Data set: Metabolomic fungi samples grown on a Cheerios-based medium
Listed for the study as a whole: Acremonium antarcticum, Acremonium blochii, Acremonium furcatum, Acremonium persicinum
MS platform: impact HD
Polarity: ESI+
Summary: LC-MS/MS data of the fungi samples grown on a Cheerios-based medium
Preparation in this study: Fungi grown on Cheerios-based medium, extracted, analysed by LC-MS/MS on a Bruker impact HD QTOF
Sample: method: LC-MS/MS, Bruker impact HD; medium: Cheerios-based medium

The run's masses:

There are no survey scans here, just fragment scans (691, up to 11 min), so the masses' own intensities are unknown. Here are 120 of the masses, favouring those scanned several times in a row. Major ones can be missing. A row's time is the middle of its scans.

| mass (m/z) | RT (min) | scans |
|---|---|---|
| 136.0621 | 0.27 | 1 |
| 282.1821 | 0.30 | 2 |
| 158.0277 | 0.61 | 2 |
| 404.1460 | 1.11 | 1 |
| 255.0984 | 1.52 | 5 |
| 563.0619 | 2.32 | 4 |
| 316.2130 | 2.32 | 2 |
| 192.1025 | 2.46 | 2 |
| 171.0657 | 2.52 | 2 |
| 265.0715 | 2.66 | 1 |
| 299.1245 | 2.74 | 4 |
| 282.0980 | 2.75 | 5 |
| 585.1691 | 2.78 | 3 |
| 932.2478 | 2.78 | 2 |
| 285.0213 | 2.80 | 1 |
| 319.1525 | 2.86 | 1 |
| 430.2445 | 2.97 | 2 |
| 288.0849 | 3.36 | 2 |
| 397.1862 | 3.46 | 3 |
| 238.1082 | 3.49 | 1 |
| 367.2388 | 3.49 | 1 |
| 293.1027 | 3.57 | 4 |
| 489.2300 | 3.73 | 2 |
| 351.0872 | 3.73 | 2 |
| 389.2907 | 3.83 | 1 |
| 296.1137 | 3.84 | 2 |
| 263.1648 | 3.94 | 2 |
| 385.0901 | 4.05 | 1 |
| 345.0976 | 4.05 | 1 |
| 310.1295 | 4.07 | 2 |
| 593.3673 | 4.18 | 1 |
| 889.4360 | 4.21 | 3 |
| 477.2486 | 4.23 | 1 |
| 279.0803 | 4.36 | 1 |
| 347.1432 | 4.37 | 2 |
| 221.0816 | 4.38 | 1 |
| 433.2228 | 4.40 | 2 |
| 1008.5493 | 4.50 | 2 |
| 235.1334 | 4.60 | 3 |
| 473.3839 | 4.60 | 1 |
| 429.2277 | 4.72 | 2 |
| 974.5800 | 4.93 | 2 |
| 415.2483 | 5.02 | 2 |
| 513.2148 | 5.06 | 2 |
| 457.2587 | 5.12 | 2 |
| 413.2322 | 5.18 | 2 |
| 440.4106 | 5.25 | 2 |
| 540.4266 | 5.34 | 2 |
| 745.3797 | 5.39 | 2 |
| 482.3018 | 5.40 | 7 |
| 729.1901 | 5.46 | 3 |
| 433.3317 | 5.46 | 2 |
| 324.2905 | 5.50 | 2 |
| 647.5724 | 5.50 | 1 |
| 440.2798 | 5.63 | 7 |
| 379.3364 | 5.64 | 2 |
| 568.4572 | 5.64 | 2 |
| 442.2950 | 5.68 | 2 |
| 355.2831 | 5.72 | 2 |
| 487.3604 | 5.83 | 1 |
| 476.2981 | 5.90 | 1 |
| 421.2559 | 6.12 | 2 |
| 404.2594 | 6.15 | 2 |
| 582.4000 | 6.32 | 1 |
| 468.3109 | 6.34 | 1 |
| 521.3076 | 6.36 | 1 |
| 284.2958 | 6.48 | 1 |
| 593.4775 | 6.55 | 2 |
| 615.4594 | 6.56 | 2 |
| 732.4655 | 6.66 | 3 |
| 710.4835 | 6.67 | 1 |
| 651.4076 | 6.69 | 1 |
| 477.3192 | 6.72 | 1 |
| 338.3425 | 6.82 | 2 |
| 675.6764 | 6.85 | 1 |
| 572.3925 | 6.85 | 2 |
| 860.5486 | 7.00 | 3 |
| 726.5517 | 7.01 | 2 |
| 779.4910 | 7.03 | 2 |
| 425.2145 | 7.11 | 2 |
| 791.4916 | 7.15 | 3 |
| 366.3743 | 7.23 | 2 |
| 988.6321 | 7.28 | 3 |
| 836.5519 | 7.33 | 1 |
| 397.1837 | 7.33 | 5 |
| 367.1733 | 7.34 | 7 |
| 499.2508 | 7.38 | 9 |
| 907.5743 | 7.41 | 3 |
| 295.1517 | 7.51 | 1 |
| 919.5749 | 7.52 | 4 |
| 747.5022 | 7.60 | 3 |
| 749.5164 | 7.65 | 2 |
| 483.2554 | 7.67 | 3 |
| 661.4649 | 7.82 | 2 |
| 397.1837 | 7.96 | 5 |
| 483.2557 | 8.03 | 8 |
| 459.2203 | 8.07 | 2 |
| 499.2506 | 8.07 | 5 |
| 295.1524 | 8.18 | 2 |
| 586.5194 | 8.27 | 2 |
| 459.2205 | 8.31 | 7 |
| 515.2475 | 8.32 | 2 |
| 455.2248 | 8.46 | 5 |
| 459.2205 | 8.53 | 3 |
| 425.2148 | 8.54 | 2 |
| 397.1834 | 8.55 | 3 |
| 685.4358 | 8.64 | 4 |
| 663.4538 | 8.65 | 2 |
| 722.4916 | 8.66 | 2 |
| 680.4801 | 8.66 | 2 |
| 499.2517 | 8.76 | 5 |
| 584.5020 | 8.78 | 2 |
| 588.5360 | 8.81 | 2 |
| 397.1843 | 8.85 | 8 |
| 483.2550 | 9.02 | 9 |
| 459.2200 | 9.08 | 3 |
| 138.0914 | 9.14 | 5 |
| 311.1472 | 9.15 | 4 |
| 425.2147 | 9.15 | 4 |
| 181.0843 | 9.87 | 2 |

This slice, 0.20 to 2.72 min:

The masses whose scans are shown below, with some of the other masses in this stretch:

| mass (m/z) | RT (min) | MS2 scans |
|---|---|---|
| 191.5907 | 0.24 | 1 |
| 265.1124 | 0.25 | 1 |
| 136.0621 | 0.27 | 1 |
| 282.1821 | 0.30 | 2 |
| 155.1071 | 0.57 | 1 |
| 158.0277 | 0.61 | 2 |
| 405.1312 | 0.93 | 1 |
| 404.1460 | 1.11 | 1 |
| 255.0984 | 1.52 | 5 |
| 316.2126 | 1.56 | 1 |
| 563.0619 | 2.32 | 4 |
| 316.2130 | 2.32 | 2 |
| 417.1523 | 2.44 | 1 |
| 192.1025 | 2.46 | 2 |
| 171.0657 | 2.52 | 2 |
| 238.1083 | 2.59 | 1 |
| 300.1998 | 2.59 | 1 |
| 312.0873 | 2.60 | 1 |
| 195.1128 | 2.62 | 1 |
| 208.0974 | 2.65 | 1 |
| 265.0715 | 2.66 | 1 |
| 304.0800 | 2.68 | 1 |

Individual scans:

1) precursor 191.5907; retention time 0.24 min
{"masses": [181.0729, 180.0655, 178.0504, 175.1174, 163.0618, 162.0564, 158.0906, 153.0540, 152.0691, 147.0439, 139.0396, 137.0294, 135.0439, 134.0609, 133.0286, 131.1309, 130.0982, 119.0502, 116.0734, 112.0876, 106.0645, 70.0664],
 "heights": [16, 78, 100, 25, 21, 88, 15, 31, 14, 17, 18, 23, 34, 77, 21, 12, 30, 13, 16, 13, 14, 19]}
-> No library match. No confident formula.

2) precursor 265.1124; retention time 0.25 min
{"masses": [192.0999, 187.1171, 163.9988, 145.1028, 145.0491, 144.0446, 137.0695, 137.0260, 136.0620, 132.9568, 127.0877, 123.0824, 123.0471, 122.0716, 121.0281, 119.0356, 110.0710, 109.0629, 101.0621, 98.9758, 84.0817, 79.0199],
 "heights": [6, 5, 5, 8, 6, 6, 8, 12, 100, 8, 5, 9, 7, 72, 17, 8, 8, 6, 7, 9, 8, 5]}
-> Ion formula probably C12H17N4OS+. Likely class: Diazines.
Assigned peaks: 144.0446 = C9H6NO+; 127.0877 = C6H11N2O+; 122.0716 = C6H8N3+; 119.0356 = C5H3N4+; 110.0710 = C5H8N3+; 84.0817 = C5H10N+

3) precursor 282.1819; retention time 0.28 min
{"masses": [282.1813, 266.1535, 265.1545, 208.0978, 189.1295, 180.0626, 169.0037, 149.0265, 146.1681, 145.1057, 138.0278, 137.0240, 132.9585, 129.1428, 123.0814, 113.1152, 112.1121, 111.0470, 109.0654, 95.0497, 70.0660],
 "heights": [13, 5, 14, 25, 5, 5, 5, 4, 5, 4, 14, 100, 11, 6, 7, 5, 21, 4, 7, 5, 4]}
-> Ion C14H24N3O3+, likely [M+H]+ of C14H23N3O3; structure open.
Assigned peaks: 282.1813 = C14H24N3O3+ precursor; 265.1545 = C14H21N2O3+ (NH3 lost); 208.0978 = C11H14NO3+ (C3H10N2 lost); 189.1295 = C13H17O+ (CH7N3O2 lost); 137.0240 = C7H5O3+; 112.1121 = C7H14N+; 109.0654 = C7H9O+; 95.0497 = C6H7O+; 70.0660 = C4H8N+
Candidates for C14H23N3O3 [M+H]+, with the chance of each: N-[4-(3-aminopropylamino)butyl]-3,4-dihydroxybenzamide, NCCCNCCCCNC(=O)c1ccc(O)c(O)c1, p=0.13; N-[4-(3-aminopropylamino)butyl]-2,3-dihydroxybenzamide, NCCCNCCCCNC(=O)c1cccc(O)c1O, p=0.08; NCCCNCCCCNC(=O)c1ccc(O)cc1O (in silico), p=0.03; something else, p=0.76

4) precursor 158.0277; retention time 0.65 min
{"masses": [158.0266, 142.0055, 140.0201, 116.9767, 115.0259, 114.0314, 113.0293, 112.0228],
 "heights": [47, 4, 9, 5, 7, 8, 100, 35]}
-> [M+H]+ of C6H7NO2S, probably Cc1ncsc1CC(=O)O.
Assigned peaks: 158.0266 = C6H8NO2S+ precursor; 112.0228 = C5H6NS+ (CH2O2 lost)
Candidates for C6H7NO2S [M+H]+, with the chance of each: Cc1ncsc1CC(=O)O, p=0.74; something else, p=0.26

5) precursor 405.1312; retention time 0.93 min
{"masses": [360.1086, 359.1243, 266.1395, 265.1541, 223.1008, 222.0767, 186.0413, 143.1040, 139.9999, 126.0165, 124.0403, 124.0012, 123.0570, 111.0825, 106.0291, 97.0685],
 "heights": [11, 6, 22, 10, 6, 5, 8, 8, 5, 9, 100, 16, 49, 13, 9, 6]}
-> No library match. No confident formula. Neutral losses: CH3NO to 360.1086. Fragments with one fitting formula: 124.0403 C6H6NO2+.

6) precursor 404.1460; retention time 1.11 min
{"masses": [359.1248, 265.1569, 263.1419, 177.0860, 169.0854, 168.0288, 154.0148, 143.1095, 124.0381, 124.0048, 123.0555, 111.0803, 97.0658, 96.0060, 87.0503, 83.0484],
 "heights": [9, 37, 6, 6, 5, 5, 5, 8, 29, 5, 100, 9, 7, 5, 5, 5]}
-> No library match. Formula candidates: C19H22N3O7+, score 0.55. Top candidate: [M+H]+ of C19H21N3O7. Assuming C19H22N3O7+: fragments: 359.1248 C18H19N2O6+, 177.0860 C6H13N2O4+, 169.0854 C9H13O3+, 168.0288 C7H6NO4+, 154.0148 C6H4NO4+, 123.0555 C6H7N2O+, 111.0803 C7H11O+, 97.0658 C6H9O+, 83.0484 C5H7O+.

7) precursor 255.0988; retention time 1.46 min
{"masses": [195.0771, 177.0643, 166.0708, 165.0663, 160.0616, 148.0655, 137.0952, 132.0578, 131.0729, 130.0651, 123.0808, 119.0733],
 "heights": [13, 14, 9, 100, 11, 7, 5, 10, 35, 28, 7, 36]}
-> Ion formula C11H15N2O5+; adduct and structure open. Likely class: Benzene and substituted derivatives.
Assigned peaks: 195.0771 = C9H11N2O3+ (C2H4O2 lost); 165.0663 = C8H9N2O2+ (C3H6O3 lost); 160.0616 = C6H10NO4+ (C5H5NO lost); 137.0952 = C9H13O+; 130.0651 = C9H8N+

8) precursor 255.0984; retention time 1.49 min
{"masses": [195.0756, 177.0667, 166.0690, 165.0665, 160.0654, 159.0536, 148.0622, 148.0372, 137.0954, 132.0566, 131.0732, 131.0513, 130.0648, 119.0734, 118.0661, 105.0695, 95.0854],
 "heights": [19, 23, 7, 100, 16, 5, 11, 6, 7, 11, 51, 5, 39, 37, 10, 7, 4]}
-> Ion formula C11H15N2O5+; adduct and structure open.
Assigned peaks: 195.0756 = C9H11N2O3+ (C2H4O2 lost); 177.0667 = C9H9N2O2+ (C2H6O3 lost); 165.0665 = C8H9N2O2+ (C3H6O3 lost); 148.0622 = C5H10NO4+; 137.0954 = C9H13O+; 130.0648 = C9H8N+; 118.0661 = C8H8N+; 105.0695 = C8H9+; 95.0854 = C7H11+

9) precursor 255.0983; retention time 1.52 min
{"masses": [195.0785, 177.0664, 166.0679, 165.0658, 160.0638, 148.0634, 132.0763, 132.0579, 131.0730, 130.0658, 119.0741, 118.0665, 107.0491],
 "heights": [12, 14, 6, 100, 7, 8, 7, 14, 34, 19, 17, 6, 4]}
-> Ion formula C11H15N2O5+; adduct and structure open. Likely class: Benzene and substituted derivatives.
Assigned peaks: 195.0785 = C9H11N2O3+ (C2H4O2 lost); 177.0664 = C9H9N2O2+ (C2H6O3 lost); 165.0658 = C8H9N2O2+ (C3H6O3 lost); 130.0658 = C9H8N+; 118.0665 = C8H8N+; 107.0491 = C7H7O+

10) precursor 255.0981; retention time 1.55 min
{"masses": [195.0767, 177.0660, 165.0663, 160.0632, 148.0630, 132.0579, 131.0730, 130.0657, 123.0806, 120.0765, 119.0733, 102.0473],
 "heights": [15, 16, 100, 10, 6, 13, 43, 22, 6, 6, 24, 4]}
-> Ion formula C11H15N2O5+; adduct and structure open. Likely class: Benzene and substituted derivatives.
Assigned peaks: 195.0767 = C9H11N2O3+ (C2H4O2 lost); 177.0660 = C9H9N2O2+ (C2H6O3 lost); 165.0663 = C8H9N2O2+ (C3H6O3 lost); 130.0657 = C9H8N+

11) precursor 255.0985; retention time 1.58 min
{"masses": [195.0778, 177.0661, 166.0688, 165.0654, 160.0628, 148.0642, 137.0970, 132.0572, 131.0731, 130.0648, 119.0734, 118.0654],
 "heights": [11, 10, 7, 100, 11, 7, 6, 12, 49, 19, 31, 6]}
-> Ion formula C11H15N2O5+; adduct and structure open. Likely class: Benzene and substituted derivatives.
Assigned peaks: 195.0778 = C9H11N2O3+ (C2H4O2 lost); 177.0661 = C9H9N2O2+ (C2H6O3 lost); 165.0654 = C8H9N2O2+ (C3H6O3 lost); 137.0970 = C9H13O+; 130.0648 = C9H8N+; 118.0654 = C8H8N+

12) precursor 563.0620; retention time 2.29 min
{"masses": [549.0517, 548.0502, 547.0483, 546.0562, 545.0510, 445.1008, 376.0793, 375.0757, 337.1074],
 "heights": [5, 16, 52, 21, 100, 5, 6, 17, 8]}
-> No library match. Formula candidates: C26H21ClKN2O8+, score 0.39; C20H20FN2O14S+, score 0.23. Neutral losses: H2O to 545.0510.

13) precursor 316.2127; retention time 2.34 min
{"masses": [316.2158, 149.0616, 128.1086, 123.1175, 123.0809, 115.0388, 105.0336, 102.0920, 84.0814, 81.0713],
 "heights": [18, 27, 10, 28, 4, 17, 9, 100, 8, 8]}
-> Ion C16H30NO5+, likely [M+H]+ of C16H29NO5; structure open.
Assigned peaks: 316.2158 = C16H30NO5+ precursor; 128.1086 = C7H14NO+; 123.1175 = C9H15+; 115.0388 = C5H7O3+; 105.0336 = C7H5O+; 102.0920 = C5H12NO+; 84.0814 = C5H10N+; 81.0713 = C6H9+
Candidates for C16H29NO5 [M+H]+, with the chance of each: COC(=O)CCC(=O)OCCN1C(C)(C)CC(O)CC1(C)C, p=0.21; COC(=O)CCC(=O)OC1CC(C)(C)N(CCO)C(C)(C)C1 (in silico), p=0.06; something else, p=0.73

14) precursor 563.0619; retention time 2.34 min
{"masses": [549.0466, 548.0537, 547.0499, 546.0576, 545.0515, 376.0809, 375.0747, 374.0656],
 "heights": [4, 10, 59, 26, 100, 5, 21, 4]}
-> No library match. Formula candidates: C19H19N2O18+, score 0.30. Neutral losses: H2O to 545.0515.

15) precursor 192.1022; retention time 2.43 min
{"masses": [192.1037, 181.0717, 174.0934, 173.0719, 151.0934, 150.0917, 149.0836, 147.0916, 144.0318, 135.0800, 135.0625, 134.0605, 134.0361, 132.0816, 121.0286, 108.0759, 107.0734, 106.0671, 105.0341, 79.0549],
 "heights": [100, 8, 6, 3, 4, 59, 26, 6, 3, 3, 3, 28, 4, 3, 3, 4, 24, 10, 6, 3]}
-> Ion formula C11H14NO2+; adduct and structure open. Likely class: Pyridines and derivatives.
Assigned peaks: 192.1037 = C11H14NO2+ precursor; 150.0917 = C9H12NO+ (C2H2O lost); 135.0800 = C9H11O+ (C2H3NO lost); 134.0605 = C8H8NO+ (C3H6O lost); 132.0816 = C9H10N+ (C2H4O2 lost); 121.0286 = C7H5O2+ (C4H9N lost); 105.0341 = C7H5O+ (C4H9NO lost); 79.0549 = C6H7+

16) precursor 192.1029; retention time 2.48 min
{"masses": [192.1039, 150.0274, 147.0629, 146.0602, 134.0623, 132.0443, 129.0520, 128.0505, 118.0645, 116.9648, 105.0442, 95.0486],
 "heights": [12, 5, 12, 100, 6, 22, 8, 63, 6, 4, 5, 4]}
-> Ion formula C11H14NO2+; adduct and structure open.
Assigned peaks: 192.1039 = C11H14NO2+ precursor; 146.0602 = C9H8NO+ (C2H6O lost); 132.0443 = C8H6NO+ (C3H8O lost); 128.0505 = C9H6N+; 118.0645 = C8H8N+ (C3H6O2 lost); 95.0486 = C6H7O+ (C5H7NO lost)

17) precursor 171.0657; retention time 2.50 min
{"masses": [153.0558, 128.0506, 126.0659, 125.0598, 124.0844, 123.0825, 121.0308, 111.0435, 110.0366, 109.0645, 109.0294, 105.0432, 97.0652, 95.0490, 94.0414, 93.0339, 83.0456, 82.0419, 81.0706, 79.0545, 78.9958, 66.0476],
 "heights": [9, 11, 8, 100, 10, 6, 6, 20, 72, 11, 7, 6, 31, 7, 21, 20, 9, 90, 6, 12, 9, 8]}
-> Ion C8H11O4+, likely [M+H]+ of C8H10O4; structure open.
Assigned peaks: 153.0558 = C8H9O3+ (H2O lost); 125.0598 = C7H9O2+ (CH2O2 lost); 111.0435 = C6H7O2+ (C2H4O2 lost); 109.0645 = C7H9O+ (CH2O3 lost); 109.0294 = C6H5O2+ (C2H6O2 lost); 97.0652 = C6H9O+ (C2H2O3 lost); 95.0490 = C6H7O+ (C2H4O3 lost); 93.0339 = C6H5O+ (C2H6O3 lost); 81.0706 = C6H9+ (C2H2O4 lost); 79.0545 = C6H7+ (C2H4O4 lost)
Candidates for C8H10O4 [M+H]+, with the chance of each: Penicillic acid, C=C(C)C(=O)C(=CC(=O)O)OC, p=0.46; 5-hydroxy-4-methoxy-5-prop-1-en-2-ylfuran-2-one, C=C(C)C1(O)OC(=O)C=C1OC, p=0.08; Aspersclerotiorone G, C=C(OC)C1(O)OC(=O)C=C1C, p=0.06; 3-methoxy-6,6-dimethylpyran-2,5-dione, COC1=CC(=O)C(C)(C)OC1=O, p=0.05; something else, p=0.35

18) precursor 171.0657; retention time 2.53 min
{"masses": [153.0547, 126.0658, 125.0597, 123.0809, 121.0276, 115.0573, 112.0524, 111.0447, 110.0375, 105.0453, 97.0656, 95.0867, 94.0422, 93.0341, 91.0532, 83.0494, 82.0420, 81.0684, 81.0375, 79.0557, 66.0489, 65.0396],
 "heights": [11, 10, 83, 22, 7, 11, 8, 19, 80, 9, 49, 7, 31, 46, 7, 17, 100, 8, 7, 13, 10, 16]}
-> Ion C8H11O4+, likely [M+H]+ of C8H10O4; structure open.
Assigned peaks: 153.0547 = C8H9O3+ (H2O lost); 125.0597 = C7H9O2+ (CH2O2 lost); 121.0276 = C7H5O2+; 111.0447 = C6H7O2+ (C2H4O2 lost); 97.0656 = C6H9O+ (C2H2O3 lost); 93.0341 = C6H5O+ (C2H6O3 lost); 91.0532 = C7H7+ (CH4O4 lost); 83.0494 = C5H7O+ (C3H4O3 lost); 79.0557 = C6H7+ (C2H4O4 lost); 65.0396 = C5H5+
Candidates for C8H10O4 [M+H]+, with the chance of each: Penicillic acid, C=C(C)C(=O)C(=CC(=O)O)OC, p=0.46; 5-hydroxy-4-methoxy-5-prop-1-en-2-ylfuran-2-one, C=C(C)C1(O)OC(=O)C=C1OC, p=0.08; Aspersclerotiorone G, C=C(OC)C1(O)OC(=O)C=C1C, p=0.06; 3-methoxy-6,6-dimethylpyran-2,5-dione, COC1=CC(=O)C(C)(C)OC1=O, p=0.05; something else, p=0.35

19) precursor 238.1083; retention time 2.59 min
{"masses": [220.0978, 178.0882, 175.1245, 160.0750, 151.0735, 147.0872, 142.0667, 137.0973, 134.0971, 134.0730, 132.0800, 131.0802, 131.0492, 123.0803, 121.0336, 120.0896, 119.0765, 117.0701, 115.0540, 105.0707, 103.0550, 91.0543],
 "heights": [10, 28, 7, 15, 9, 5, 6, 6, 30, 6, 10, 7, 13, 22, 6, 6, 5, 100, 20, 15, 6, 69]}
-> Ion C12H16NO4+, likely [M+H]+ of C12H15NO4; structure open.
Assigned peaks: 220.0978 = C12H14NO3+ (H2O lost); 160.0750 = C10H10NO+ (C2H6O3 lost); 142.0667 = C10H8N+; 137.0973 = C9H13O+; 134.0971 = C9H12N+; 132.0800 = C9H10N+; 131.0492 = C9H7O+; 117.0701 = C9H9+; 115.0540 = C9H7+; 105.0707 = C8H9+; 103.0550 = C8H7+; 91.0543 = C7H7+

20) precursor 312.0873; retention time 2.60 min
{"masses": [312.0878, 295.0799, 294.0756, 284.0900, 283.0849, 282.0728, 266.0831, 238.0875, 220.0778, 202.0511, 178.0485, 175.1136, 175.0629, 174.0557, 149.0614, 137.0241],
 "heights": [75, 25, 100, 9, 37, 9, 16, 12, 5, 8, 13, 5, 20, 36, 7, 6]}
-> Ion C17H14NO5+, likely [M+H]+ of C17H13NO5; structure open.
Assigned peaks: 312.0878 = C17H14NO5+ precursor; 294.0756 = C17H12NO4+ (H2O lost); 266.0831 = C16H12NO3+ (CH2O2 lost); 238.0875 = C15H12NO2+ (C2H2O3 lost); 220.0778 = C15H10NO+ (C2H4O4 lost); 202.0511 = C11H8NO3+; 174.0557 = C10H8NO2+; 149.0614 = C9H9O2+; 137.0241 = C7H5O3+

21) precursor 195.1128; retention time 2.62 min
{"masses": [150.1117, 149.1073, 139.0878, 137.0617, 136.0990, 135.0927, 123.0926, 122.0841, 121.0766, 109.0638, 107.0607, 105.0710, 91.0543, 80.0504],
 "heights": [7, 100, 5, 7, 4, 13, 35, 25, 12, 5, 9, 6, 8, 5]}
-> Ion C10H15N2O2+, likely [M+H]+ of C10H14N2O2; structure open.
Assigned peaks: 149.1073 = C9H13N2+ (CH2O2 lost); 139.0878 = C7H11N2O+ (C3H4O lost); 135.0927 = C8H11N2+ (C2H4O2 lost); 121.0766 = C7H9N2+ (C3H6O2 lost); 109.0638 = C7H9O+ (C3H6N2O lost); 107.0607 = C6H7N2+ (C4H8O2 lost); 105.0710 = C8H9+ (C2H6N2O2 lost); 91.0543 = C7H7+; 80.0504 = C5H6N+

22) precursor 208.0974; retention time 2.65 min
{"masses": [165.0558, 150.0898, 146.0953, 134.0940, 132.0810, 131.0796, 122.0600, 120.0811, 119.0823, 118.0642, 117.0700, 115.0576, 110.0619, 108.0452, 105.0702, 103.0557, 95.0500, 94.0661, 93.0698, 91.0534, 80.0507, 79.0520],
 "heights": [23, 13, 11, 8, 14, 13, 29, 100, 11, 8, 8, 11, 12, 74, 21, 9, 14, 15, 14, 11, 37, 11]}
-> Ion formula C11H14NO3+; adduct and structure open.
Assigned peaks: 165.0558 = C9H9O3+ (C2H5N lost); 132.0810 = C9H10N+ (C2H4O3 lost); 122.0600 = C7H8NO+ (C4H6O2 lost); 120.0811 = C8H10N+ (C3H4O3 lost); 118.0642 = C8H8N+ (C3H6O3 lost); 117.0700 = C9H9+ (C2H5NO3 lost); 108.0452 = C6H6NO+; 105.0702 = C8H9+; 103.0557 = C8H7+; 95.0500 = C6H7O+; 94.0661 = C6H8N+; 93.0698 = C7H9+; 91.0534 = C7H7+; 80.0507 = C5H6N+

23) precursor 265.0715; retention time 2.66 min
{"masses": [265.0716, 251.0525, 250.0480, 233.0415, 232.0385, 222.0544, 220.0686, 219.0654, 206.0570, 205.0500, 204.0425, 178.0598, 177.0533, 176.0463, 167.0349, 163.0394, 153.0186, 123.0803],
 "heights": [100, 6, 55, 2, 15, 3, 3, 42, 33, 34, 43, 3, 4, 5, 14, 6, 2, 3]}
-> Ion C13H13O6+, likely [M+H]+ of C13H12O6; structure open. Likely class: Benzopyrans.
Assigned peaks: 265.0716 = C13H13O6+ precursor; 219.0654 = C12H11O4+ (CH2O2 lost); 205.0500 = C11H9O4+ (C2H4O2 lost); 167.0349 = C8H7O4+ (C5H6O2 lost); 163.0394 = C9H7O3+; 153.0186 = C7H5O4+

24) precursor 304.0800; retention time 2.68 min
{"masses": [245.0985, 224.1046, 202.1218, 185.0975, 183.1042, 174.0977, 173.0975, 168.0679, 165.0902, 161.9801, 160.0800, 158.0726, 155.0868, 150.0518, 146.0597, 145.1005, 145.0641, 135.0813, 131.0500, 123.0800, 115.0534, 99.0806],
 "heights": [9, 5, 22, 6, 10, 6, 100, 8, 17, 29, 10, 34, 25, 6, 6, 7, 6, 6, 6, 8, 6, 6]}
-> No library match. Formula candidates: C16H15FNO2S+, score 0.09.

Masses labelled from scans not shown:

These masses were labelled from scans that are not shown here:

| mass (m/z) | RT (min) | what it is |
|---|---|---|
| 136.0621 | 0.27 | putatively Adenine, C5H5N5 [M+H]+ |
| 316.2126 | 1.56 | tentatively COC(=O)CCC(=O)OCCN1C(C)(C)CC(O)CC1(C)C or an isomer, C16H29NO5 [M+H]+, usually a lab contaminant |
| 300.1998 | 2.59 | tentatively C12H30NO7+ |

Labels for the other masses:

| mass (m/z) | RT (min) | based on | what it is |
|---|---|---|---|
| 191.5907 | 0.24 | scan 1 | unknown |
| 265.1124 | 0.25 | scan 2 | tentatively C12H17N4OS+ |
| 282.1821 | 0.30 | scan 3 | probably C14H23N3O3 [M+H]+ |
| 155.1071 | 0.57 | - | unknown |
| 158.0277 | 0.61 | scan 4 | likely Cc1ncsc1CC(=O)O, C6H7NO2S [M+H]+ |
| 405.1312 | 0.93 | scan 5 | unknown |
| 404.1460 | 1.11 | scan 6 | unknown |
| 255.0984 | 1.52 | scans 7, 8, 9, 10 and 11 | C11H15N2O5+ |
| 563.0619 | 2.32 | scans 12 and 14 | unknown |
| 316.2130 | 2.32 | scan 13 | probably C16H29NO5 [M+H]+ |
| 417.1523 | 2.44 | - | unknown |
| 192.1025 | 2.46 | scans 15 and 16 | C11H14NO2+ |
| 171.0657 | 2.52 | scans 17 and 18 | probably C8H10O4 [M+H]+ |
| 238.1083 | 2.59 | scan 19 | probably C12H15NO4 [M+H]+ |
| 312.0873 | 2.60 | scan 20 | probably C17H13NO5 [M+H]+ |
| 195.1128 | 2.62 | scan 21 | probably C10H14N2O2 [M+H]+ |
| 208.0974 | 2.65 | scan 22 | C11H14NO3+ |
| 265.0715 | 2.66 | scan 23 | probably C13H12O6 [M+H]+ |
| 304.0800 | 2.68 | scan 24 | unknown |